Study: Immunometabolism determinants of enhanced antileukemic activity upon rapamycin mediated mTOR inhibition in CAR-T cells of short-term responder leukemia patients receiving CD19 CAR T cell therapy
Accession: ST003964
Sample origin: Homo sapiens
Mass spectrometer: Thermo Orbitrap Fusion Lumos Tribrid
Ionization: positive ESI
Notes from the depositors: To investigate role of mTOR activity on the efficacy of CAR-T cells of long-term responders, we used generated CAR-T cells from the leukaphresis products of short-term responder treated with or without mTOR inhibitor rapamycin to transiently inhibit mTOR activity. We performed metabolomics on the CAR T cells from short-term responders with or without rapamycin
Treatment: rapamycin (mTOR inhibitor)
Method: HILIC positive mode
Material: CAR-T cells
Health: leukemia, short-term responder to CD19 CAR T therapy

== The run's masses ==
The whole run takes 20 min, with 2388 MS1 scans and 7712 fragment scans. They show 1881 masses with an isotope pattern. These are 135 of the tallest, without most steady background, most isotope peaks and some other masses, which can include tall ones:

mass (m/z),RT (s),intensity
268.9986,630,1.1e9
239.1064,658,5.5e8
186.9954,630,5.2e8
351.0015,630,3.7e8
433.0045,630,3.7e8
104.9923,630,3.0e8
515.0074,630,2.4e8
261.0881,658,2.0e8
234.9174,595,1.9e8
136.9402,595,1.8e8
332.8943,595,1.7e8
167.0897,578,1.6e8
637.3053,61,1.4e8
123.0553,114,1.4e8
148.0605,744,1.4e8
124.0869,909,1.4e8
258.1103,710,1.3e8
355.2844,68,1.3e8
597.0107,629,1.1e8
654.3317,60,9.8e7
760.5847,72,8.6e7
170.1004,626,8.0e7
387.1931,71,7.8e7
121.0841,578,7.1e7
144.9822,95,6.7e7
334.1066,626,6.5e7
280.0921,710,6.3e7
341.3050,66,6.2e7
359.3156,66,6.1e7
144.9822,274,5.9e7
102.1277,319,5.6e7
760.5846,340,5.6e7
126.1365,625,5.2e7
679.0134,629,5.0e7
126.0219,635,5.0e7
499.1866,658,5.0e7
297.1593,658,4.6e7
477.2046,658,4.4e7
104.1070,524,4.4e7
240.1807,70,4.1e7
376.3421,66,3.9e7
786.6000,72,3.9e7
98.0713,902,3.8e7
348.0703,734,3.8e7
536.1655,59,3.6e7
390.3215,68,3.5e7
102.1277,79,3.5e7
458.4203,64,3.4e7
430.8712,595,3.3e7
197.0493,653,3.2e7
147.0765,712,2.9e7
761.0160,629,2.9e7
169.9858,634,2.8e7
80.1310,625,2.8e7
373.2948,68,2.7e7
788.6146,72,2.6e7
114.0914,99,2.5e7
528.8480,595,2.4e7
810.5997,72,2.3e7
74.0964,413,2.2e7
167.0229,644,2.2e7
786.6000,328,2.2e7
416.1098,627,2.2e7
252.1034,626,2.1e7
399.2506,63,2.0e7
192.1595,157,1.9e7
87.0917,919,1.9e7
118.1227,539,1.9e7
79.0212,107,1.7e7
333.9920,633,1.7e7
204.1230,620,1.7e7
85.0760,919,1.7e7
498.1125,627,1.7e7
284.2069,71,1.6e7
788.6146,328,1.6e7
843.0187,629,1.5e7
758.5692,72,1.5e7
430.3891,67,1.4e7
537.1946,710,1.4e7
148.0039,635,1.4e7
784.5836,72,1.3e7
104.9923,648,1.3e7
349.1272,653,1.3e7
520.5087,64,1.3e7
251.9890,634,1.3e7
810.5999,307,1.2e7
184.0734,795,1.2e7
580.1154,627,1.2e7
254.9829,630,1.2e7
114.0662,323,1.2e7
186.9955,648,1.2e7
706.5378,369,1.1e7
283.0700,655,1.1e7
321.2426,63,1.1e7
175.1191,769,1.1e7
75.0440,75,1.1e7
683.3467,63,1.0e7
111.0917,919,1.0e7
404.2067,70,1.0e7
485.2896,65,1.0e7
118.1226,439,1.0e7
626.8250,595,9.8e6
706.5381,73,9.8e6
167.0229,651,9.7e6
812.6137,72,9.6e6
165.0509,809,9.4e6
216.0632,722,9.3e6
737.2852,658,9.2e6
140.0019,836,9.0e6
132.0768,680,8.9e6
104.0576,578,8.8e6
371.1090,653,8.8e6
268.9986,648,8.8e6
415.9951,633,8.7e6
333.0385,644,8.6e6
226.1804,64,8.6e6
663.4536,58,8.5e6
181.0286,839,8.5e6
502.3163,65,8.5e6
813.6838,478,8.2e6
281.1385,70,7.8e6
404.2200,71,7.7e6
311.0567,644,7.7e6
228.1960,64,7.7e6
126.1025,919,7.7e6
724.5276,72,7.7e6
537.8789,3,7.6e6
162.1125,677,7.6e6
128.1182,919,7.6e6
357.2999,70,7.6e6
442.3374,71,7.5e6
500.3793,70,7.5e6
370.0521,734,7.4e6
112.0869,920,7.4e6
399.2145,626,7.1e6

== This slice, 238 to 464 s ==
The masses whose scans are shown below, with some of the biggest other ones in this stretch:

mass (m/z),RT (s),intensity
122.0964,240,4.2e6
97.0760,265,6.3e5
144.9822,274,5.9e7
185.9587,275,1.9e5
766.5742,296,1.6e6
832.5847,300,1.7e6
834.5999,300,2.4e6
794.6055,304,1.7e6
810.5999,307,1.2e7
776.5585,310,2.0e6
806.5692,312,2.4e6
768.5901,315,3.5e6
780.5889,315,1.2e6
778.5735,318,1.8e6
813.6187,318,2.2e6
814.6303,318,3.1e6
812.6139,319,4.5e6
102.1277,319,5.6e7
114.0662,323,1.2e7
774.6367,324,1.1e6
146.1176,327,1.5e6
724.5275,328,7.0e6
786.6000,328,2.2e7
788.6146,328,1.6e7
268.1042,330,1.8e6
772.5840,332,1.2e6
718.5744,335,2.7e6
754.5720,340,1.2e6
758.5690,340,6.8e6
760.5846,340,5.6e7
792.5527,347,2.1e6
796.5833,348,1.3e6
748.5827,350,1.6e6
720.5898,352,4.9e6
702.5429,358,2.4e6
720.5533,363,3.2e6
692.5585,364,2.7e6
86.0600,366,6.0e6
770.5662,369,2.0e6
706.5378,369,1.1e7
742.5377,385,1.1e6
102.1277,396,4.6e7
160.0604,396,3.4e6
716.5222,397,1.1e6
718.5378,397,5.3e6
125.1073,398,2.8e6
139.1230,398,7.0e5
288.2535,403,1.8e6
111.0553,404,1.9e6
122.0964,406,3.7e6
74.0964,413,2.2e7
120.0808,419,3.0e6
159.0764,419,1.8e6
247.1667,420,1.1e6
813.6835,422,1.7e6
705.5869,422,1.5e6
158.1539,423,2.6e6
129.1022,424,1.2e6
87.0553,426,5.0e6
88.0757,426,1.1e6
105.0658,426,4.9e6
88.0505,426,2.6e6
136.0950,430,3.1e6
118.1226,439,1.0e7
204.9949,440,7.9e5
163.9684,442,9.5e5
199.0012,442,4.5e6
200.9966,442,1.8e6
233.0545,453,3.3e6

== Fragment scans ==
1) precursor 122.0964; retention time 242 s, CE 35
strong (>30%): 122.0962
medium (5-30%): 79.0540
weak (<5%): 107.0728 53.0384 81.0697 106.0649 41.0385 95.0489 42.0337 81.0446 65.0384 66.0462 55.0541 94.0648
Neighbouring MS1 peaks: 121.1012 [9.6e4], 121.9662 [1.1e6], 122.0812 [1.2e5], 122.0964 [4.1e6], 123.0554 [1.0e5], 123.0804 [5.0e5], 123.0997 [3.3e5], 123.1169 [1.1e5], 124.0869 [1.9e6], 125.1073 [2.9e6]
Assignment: Likely 2,4,6-Trimethylpyridine, Cc1cc(C)nc(C)c1 (C8H11N, [M+H]+). Likely class: Pyridines and derivatives.
Peak formulas, by exact mass:
- 122.0962: C8H12N+ precursor
- 107.0728: C7H9N+•
- 106.0649: C7H8N+
- 81.0697: C6H9+
- 79.0540: C6H7+
- 65.0384: C5H5+
- 53.0384: C4H5+
- 42.0337: C2H4N+
- 41.0385: C3H5+
Candidates for C8H11N [M+H]+, with the chance of each:
- 2,4,6-Trimethylpyridine, Cc1cc(C)nc(C)c1: 0.76
- 2,3,6-trimethylpyridine, Cc1ccc(C)c(C)n1: 0.05
- something else: 0.19

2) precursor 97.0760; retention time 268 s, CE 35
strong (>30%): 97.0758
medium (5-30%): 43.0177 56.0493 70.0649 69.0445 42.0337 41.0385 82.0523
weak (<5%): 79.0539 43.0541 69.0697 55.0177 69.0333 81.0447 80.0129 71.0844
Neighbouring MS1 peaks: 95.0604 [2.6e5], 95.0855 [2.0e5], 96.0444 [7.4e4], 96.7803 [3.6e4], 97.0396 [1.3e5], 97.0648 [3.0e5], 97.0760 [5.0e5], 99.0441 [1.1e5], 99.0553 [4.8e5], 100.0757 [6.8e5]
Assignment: The ion is C5H9N2+.
Peak formulas, by exact mass:
- 97.0758: C5H9N2+ precursor
- 81.0447: C4H5N2+
- 70.0649: C4H8N+
- 69.0445: C3H5N2+
- 56.0493: C3H6N+
- 43.0541: C3H7+
- 42.0337: C2H4N+
- 41.0385: C3H5+

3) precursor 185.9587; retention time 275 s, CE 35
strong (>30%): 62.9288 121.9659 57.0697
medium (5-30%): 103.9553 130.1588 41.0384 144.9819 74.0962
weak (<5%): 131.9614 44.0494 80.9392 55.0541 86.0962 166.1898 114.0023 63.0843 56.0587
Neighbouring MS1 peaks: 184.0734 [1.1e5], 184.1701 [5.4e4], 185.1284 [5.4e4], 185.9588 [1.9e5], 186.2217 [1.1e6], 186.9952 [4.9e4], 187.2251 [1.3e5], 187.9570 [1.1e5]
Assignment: Unassigned. The spectrum may be mixed.

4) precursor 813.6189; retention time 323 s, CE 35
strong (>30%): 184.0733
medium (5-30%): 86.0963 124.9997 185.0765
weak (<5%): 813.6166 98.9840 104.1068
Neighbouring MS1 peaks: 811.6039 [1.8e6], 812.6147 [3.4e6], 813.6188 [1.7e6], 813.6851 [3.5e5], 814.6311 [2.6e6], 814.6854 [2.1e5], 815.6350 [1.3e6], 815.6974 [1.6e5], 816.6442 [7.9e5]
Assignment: Lipid PC 38:3 (C46H86NO8P, [M+H]+); chains and positions are not fixed. What was isolated is the M+1 isotope of that ion.

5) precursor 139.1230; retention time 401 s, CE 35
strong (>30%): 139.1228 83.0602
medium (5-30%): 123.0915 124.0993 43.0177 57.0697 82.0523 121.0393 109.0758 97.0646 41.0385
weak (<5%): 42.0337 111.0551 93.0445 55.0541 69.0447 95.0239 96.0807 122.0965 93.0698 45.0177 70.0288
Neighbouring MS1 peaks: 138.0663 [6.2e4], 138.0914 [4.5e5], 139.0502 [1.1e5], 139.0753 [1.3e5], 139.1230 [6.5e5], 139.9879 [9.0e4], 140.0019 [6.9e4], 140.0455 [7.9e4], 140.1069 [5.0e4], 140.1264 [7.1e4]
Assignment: The ion is C8H15N2+.
Peak formulas, by exact mass:
- 139.1228: C8H15N2+ precursor
- 123.0915: C7H11N2+
- 122.0965: C8H12N+
- 109.0758: C6H9N2+
- 96.0807: C6H10N+
- 93.0698: C7H9+
- 83.0602: C4H7N2+
- 69.0447: C3H5N2+
- 57.0697: C4H9+
- 55.0541: C4H7+
- 42.0337: C2H4N+
- 41.0385: C3H5+
Candidates, with the chance of each:
- 5-tert-butyl-2-methyl-1H-imidazole, Cc1ncc(C(C)(C)C)[nH]1 as [M+H]+: 0.05
- C4mim, CCCCn1cc[n+](C)c1 as [M]+: 0.04
- 2-tert-butyl-1,4-dihydropyrazine, CC(C)(C)C1=CNC=CN1 as [M+H]+: 0.03
- something else: 0.88

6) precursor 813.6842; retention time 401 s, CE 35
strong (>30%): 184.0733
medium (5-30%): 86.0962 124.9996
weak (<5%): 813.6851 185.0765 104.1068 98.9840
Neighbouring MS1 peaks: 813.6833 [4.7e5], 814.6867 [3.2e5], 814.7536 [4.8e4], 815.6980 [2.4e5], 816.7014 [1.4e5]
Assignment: SM 42:2;O2, C47H93N2O6P, [M+H]+; sphingomyelin by its class-specific fragments.
Peak formulas, by exact mass:
- 813.6851: C47H94N2O6P+ precursor
- 184.0733: C5H15NO4P+
- 124.9996: C2H6O4P+
- 86.0962: C5H12N+

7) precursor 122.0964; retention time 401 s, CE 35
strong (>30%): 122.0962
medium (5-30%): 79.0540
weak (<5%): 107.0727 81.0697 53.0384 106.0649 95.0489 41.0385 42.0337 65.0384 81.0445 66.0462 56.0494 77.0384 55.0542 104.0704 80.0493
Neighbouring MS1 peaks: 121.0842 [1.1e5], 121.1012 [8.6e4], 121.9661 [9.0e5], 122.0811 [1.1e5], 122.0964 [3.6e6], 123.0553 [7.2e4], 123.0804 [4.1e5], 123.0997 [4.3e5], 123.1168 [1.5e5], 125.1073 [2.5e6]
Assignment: The ion is C8H12N+. Likely class: Pyridines and derivatives.
Peak formulas, by exact mass:
- 122.0962: C8H12N+ precursor
- 107.0727: C7H9N+•
- 106.0649: C7H8N+
- 81.0697: C6H9+
- 79.0540: C6H7+
- 77.0384: C6H5+
- 65.0384: C5H5+
- 56.0494: C3H6N+
- 55.0542: C4H7+
- 53.0384: C4H5+
- 42.0337: C2H4N+
- 41.0385: C3H5+

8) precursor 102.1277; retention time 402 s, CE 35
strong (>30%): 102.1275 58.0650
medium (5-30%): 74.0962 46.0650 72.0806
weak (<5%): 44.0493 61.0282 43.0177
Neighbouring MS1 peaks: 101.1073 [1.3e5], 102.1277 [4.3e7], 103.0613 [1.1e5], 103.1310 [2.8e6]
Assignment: The ion is C6H16N+. Likely class: Organonitrogen compounds.
Peak formulas, by exact mass:
- 102.1275: C6H16N+ precursor
- 74.0962: C4H12N+
- 72.0806: C4H10N+
- 58.0650: C3H8N+
- 46.0650: C2H8N+
- 44.0493: C2H6N+

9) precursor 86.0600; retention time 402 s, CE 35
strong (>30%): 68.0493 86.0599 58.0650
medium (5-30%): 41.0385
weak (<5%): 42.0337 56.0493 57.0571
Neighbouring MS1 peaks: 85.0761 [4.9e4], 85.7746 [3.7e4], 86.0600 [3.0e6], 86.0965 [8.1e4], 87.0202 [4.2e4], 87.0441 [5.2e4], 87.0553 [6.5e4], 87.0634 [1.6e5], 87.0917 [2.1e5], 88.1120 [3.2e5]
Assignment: The ion is C4H8NO+.
Peak formulas, by exact mass:
- 86.0599: C4H8NO+ precursor
- 68.0493: C4H6N+
- 58.0650: C3H8N+
- 41.0385: C3H5+

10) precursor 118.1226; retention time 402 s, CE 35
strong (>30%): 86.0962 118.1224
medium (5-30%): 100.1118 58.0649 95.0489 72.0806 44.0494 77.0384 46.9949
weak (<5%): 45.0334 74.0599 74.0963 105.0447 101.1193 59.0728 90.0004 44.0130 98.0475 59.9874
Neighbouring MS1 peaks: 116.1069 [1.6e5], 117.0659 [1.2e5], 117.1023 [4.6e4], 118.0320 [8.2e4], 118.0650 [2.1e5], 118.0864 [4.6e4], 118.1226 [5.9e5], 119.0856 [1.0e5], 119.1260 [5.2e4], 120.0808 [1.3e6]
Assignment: The ion is C6H16NO+.
Peak formulas, by exact mass:
- 118.1224: C6H16NO+ precursor
- 100.1118: C6H14N+
- 86.0962: C5H12N+
- 74.0599: C3H8NO+
- 72.0806: C4H10N+
- 58.0649: C3H8N+
- 45.0334: C2H5O+
- 44.0494: C2H6N+
Candidates for C6H15NO [M+H]+, with the chance of each:
- N,N-diethylethanamine oxide, CC[N+]([O-])(CC)CC: 0.10
- something else: 0.90

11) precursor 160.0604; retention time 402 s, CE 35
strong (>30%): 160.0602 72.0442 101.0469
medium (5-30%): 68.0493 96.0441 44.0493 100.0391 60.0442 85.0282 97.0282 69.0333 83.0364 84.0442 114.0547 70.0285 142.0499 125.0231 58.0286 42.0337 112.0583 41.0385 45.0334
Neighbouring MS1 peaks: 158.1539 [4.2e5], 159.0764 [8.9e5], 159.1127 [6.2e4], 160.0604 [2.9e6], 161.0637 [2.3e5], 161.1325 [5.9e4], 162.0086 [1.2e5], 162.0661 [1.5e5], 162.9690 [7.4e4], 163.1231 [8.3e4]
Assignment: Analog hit: 2-amino-3,4,5,6-tetrahydroxyhexanal | NC(C=O)C(O)C(O)C(O)CO | [M+H-H2O]+ | delta -2.0157 | -H2. (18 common, 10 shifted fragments) Ion formula C6H10NO4+. The formula is firmer than the structure.
Peak formulas, by exact mass:
- 160.0602: C6H10NO4+ precursor
- 142.0499: C6H8NO3+
- 125.0231: C6H5O3+
- 114.0547: C5H8NO2+
- 100.0391: C4H6NO2+
- 97.0282: C5H5O2+
- 96.0441: C5H6NO+
- 85.0282: C4H5O2+
- 84.0442: C4H6NO+
- 72.0442: C3H6NO+
- 70.0285: C3H4NO+
- 69.0333: C4H5O+
- 68.0493: C4H6N+
- 60.0442: C2H6NO+
- 58.0286: C2H4NO+
- 45.0334: C2H5O+
- 44.0493: C2H6N+
- 42.0337: C2H4N+
- 41.0385: C3H5+

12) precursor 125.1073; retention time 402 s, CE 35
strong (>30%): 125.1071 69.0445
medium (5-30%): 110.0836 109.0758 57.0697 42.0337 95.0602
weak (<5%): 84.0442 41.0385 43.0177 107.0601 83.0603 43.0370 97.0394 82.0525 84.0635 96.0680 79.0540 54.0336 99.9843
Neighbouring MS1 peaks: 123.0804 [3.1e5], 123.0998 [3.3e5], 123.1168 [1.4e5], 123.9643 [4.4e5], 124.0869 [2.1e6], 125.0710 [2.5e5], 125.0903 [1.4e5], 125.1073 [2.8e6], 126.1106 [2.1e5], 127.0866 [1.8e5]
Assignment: The ion is C7H13N2+.
Peak formulas, by exact mass:
- 125.1071: C7H13N2+ precursor
- 109.0758: C6H9N2+
- 95.0602: C5H7N2+
- 69.0445: C3H5N2+
- 57.0697: C4H9+
- 42.0337: C2H4N+
- 41.0385: C3H5+

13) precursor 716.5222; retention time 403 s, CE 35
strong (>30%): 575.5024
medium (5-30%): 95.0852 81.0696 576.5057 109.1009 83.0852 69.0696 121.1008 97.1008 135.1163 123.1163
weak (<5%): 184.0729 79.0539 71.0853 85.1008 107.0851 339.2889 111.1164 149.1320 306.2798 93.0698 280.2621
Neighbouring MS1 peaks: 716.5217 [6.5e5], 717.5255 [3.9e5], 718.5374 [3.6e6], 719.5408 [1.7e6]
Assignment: Fragments are those of a phosphatidylethanolamine. Mass fits PE 34:2, C39H74NO8P, as [M+H]+. Sum composition; the individual chains are not resolved.
Peak formulas, by exact mass:
- 575.5024: C37H67O4+
- 135.1163: C10H15+
- 123.1163: C9H15+
- 121.1008: C9H13+
- 109.1009: C8H13+
- 97.1008: C7H13+
- 95.0852: C7H11+
- 83.0852: C6H11+
- 81.0696: C6H9+
- 79.0539: C6H7+
- 69.0696: C5H9+

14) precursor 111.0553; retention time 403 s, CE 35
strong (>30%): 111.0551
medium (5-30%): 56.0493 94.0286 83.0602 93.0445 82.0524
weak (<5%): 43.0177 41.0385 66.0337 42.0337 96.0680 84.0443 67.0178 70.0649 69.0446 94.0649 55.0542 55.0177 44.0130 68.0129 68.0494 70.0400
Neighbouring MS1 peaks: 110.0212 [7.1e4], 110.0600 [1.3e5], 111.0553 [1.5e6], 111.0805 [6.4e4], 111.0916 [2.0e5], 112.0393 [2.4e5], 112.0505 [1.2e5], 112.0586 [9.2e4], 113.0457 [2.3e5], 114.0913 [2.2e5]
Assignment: The ion is C5H7N2O+. Possibly formed in the source.
Peak formulas, by exact mass:
- 111.0551: C5H7N2O+ precursor
- 94.0286: C5H4NO+
- 93.0445: C5H5N2+
- 84.0443: C4H6NO+
- 83.0602: C4H7N2+
- 69.0446: C3H5N2+
- 68.0494: C4H6N+
- 68.0129: C3H2NO+
- 67.0178: C4H3O+
- 66.0337: C4H4N+
- 56.0493: C3H6N+
- 55.0542: C4H7+
- 55.0177: C3H3O+
- 44.0130: CH2NO+
- 43.0177: C2H3O+
- 42.0337: C2H4N+
- 41.0385: C3H5+

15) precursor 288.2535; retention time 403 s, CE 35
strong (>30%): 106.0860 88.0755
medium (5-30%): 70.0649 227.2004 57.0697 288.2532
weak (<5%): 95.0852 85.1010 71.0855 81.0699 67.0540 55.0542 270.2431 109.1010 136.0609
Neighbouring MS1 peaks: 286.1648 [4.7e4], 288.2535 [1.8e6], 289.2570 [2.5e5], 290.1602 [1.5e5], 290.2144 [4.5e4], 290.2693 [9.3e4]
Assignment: [M+H]+ of Lauryl diethanolamide (C16H33NO3); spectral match. CCCCCCCCCCCC(=O)N(CCO)CCO The spectrum does not place double bonds or branches.
Peak formulas, by exact mass:
- 288.2532: C16H34NO3+ precursor
- 270.2431: C16H32NO2+
- 227.2004: C14H27O2+
- 109.1010: C8H13+
- 106.0860: C4H12NO2+
- 95.0852: C7H11+
- 88.0755: C4H10NO+
- 85.1010: C6H13+
- 81.0699: C6H9+
- 71.0855: C5H11+
- 70.0649: C4H8N+
- 67.0540: C5H7+
- 57.0697: C4H9+

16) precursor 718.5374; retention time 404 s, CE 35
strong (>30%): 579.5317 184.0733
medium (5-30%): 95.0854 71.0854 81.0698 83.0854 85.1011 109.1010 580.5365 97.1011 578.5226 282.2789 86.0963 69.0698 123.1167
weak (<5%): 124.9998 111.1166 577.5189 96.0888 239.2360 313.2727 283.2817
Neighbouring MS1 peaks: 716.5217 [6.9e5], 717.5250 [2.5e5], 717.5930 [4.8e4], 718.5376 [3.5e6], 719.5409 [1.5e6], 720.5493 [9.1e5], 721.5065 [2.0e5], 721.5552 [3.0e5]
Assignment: Lipid: PC 31:1 (C39H76NO8P, [M+H]+).
Peak formulas, by exact mass:
- 579.5317: C37H71O4+
- 282.2789: C18H36NO+
- 184.0733: C5H15NO4P+
- 124.9998: C2H6O4P+
- 123.1167: C9H15+
- 109.1010: C8H13+
- 97.1011: C7H13+
- 95.0854: C7H11+
- 86.0963: C5H12N+
- 85.1011: C6H13+
- 83.0854: C6H11+
- 81.0698: C6H9+
- 71.0854: C5H11+
- 69.0698: C5H9+

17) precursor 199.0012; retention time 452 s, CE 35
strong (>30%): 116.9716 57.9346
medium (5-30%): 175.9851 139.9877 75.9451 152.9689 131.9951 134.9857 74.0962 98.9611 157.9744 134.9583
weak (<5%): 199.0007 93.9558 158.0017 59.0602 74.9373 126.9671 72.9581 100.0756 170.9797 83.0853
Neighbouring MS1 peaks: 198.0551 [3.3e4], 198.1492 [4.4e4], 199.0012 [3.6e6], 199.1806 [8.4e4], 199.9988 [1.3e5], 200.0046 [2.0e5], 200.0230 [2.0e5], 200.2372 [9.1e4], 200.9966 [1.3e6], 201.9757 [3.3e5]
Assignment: Likely inorganic or metal-containing ion.

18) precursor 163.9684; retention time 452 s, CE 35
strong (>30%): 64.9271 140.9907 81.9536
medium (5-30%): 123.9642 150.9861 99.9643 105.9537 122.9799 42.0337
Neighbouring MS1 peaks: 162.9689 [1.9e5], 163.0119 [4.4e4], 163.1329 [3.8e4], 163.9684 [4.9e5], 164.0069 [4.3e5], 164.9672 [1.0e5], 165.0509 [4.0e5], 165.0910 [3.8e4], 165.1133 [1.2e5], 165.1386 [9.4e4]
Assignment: Likely inorganic or metal-containing ion.

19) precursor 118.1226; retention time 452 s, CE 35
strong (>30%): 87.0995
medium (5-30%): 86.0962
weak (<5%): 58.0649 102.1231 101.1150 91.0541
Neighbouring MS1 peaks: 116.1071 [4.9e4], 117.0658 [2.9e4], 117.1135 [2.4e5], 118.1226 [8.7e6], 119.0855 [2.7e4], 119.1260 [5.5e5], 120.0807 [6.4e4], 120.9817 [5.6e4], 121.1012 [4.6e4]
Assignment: Ion formula probably C6H16NO+. Much of the strong signal is not assigned to this ion.

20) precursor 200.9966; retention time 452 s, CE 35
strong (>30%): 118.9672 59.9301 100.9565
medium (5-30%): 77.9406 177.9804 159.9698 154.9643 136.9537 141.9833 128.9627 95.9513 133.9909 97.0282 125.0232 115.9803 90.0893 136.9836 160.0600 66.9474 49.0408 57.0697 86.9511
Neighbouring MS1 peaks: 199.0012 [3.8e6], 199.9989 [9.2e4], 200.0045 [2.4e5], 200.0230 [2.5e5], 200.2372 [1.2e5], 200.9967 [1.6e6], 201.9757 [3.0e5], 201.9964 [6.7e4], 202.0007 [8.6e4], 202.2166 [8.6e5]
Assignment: Likely inorganic or metal-containing ion.

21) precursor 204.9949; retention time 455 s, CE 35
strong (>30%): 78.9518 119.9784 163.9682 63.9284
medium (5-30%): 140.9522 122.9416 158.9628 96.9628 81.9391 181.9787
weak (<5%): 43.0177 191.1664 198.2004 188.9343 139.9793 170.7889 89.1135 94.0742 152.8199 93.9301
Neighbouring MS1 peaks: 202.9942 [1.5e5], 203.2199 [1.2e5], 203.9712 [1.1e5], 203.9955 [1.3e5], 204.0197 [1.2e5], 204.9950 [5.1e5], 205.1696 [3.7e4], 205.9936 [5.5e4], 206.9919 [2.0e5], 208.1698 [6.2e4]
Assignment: Likely inorganic or metal-containing ion.

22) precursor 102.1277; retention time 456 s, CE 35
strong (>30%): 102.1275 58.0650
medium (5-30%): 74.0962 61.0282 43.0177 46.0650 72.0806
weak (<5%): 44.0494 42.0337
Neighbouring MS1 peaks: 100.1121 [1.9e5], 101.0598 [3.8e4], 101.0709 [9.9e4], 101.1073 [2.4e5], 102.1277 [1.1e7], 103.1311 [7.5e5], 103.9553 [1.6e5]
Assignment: Likely Triethylamine, CCN(CC)CC (C6H15N, [M+H]+). Likely class: Organonitrogen compounds.
Peak formulas, by exact mass:
- 102.1275: C6H16N+ precursor
- 74.0962: C4H12N+
- 72.0806: C4H10N+
- 58.0650: C3H8N+
- 46.0650: C2H8N+
- 44.0494: C2H6N+
Candidates for C6H15N [M+H]+, with the chance of each:
- Triethylamine, CCN(CC)CC: 0.82
- something else: 0.18

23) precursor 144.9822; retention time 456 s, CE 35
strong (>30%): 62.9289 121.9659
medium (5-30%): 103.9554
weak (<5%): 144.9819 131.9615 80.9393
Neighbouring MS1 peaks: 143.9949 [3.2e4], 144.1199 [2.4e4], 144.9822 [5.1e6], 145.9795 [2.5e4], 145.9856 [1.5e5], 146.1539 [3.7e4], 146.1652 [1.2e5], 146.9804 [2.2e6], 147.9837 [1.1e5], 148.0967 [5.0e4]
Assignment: Likely inorganic or metal-containing ion.

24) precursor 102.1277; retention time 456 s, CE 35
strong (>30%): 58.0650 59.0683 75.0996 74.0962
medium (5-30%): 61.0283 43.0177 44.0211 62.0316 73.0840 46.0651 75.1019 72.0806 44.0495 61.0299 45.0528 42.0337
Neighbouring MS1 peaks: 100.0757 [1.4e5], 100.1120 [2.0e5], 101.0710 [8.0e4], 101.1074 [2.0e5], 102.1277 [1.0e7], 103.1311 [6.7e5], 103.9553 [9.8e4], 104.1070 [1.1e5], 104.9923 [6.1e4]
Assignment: Likely Triethylamine, CCN(CC)CC (C6H15N, [M+H]+). Much of the strong signal is not assigned to this ion.

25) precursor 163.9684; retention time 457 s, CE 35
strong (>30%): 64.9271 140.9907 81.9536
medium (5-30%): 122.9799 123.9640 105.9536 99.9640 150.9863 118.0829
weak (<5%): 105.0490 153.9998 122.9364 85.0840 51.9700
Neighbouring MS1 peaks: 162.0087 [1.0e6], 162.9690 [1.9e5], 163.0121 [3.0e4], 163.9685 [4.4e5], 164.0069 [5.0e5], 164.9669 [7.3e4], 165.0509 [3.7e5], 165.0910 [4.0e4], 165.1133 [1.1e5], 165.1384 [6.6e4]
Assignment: Likely inorganic or metal-containing ion. The spectrum may be mixed.

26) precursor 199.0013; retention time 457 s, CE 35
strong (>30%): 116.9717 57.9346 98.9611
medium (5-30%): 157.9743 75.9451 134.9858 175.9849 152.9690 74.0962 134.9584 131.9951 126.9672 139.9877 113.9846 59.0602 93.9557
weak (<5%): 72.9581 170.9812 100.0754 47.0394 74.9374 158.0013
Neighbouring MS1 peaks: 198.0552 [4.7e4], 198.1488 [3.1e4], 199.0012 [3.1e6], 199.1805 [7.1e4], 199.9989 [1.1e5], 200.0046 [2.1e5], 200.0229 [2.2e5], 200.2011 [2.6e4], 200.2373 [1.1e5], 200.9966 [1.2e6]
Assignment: Likely inorganic or metal-containing ion.

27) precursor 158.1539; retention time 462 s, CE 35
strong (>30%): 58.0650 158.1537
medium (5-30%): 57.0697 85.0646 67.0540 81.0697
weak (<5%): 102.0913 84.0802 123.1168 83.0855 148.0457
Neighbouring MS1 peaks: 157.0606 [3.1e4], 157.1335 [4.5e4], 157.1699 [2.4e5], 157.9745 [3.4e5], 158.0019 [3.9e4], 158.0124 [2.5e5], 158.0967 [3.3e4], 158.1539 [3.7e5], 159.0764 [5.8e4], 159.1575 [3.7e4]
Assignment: [M+H]+ of C9H19NO; a weak lead is 2,2,6,6-Tetramethyl-4-piperidinol, CC1(C)CC(O)CC(C)(C)N1 or something close to it. The spectrum may be mixed.
Peak formulas, by exact mass:
- 158.1537: C9H20NO+ precursor
- 102.0913: C5H12NO+
- 85.0646: C5H9O+
- 84.0802: C5H10N+
- 81.0697: C6H9+
- 67.0540: C5H7+
- 58.0650: C3H8N+
- 57.0697: C4H9+
Candidates for C9H19NO [M+H]+, with the chance of each:
- 2,2,6,6-Tetramethyl-4-piperidinol, CC1(C)CC(O)CC(C)(C)N1: 0.49
- something else: 0.51

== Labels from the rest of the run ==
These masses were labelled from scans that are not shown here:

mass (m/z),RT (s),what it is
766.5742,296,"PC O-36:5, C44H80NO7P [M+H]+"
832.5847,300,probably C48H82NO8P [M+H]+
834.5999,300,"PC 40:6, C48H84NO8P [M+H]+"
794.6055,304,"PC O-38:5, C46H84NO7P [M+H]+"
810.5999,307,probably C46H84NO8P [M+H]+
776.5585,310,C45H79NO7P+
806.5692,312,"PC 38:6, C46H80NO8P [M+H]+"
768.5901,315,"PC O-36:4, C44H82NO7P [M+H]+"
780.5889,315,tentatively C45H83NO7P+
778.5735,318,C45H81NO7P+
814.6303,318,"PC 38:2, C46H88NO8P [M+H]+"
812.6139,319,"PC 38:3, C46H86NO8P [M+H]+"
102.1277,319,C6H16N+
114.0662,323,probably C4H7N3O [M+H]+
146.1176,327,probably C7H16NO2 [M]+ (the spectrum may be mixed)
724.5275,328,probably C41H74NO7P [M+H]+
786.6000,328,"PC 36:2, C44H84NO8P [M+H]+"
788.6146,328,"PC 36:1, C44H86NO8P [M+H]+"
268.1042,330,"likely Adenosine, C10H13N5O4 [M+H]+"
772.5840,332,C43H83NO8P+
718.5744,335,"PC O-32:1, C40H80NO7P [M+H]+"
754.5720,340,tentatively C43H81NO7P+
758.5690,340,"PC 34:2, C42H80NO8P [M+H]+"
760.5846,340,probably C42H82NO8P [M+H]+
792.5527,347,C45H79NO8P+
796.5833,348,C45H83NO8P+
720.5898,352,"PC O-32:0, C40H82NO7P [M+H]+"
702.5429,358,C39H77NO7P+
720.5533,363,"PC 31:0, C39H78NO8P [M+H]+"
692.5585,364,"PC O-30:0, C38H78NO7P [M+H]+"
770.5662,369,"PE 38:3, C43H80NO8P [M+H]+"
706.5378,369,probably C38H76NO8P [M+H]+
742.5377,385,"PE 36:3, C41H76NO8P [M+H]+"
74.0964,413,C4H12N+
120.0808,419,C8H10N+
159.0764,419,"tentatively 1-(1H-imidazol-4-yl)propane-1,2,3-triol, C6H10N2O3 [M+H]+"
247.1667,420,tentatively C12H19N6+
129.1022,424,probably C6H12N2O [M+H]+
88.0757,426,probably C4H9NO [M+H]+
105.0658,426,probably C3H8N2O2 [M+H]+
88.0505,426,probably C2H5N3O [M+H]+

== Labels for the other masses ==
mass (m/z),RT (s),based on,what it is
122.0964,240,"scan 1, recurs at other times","likely 2,4,6-Trimethylpyridine, C8H11N [M+H]+, usually a lab contaminant (perhaps background, or a peak's tail)"
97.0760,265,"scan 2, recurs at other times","C5H9N2+ (perhaps background, or a peak's tail)"
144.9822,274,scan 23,probably an inorganic or metal-containing ion
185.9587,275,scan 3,unknown
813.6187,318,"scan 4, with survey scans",probably an isotope peak of 812.6139
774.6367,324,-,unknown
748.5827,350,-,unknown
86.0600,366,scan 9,C4H8NO+
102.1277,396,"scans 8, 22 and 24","likely Triethylamine, C6H15N [M+H]+, usually a lab contaminant"
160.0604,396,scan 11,C6H10NO4+
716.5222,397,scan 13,"PE 34:2, C39H74NO8P [M+H]+"
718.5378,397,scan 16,"PC 31:1, C39H76NO8P [M+H]+"
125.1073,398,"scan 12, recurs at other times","C7H13N2+ (perhaps background, or a peak's tail)"
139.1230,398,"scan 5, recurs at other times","C8H15N2+ (perhaps background, or a peak's tail)"
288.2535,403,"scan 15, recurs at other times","putatively Lauryl diethanolamide or an isomer, C16H33NO3 [M+H]+, usually a lab contaminant (perhaps background, or a peak's tail)"
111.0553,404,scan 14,C5H7N2O+
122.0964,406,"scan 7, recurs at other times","C8H12N+ (perhaps background, or a peak's tail)"
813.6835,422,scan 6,"SM 42:2;O2, C47H93N2O6P [M+H]+"
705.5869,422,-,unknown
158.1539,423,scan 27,"tentatively 2,2,6,6-Tetramethyl-4-piperidinol or an isomer, C9H19NO [M+H]+ (the spectrum may be mixed), usually a lab contaminant"
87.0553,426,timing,probably [M+H-H2O]+ of the molecule that gives 105.0658 (C3H8N2O2)
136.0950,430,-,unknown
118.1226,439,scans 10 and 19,C6H16NO+
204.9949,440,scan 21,probably an inorganic or metal-containing ion
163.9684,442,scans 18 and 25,probably an inorganic or metal-containing ion
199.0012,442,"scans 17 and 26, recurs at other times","probably an inorganic or metal-containing ion (perhaps background, or a peak's tail)"
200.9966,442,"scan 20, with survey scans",probably an isotope peak of 199.0012
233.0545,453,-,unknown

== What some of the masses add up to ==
- At 426 s, 2 masses probably come from one molecule, C3H8N2O2: 105.0658 [M+H]+ and 87.0553 [M+H-H2O]+.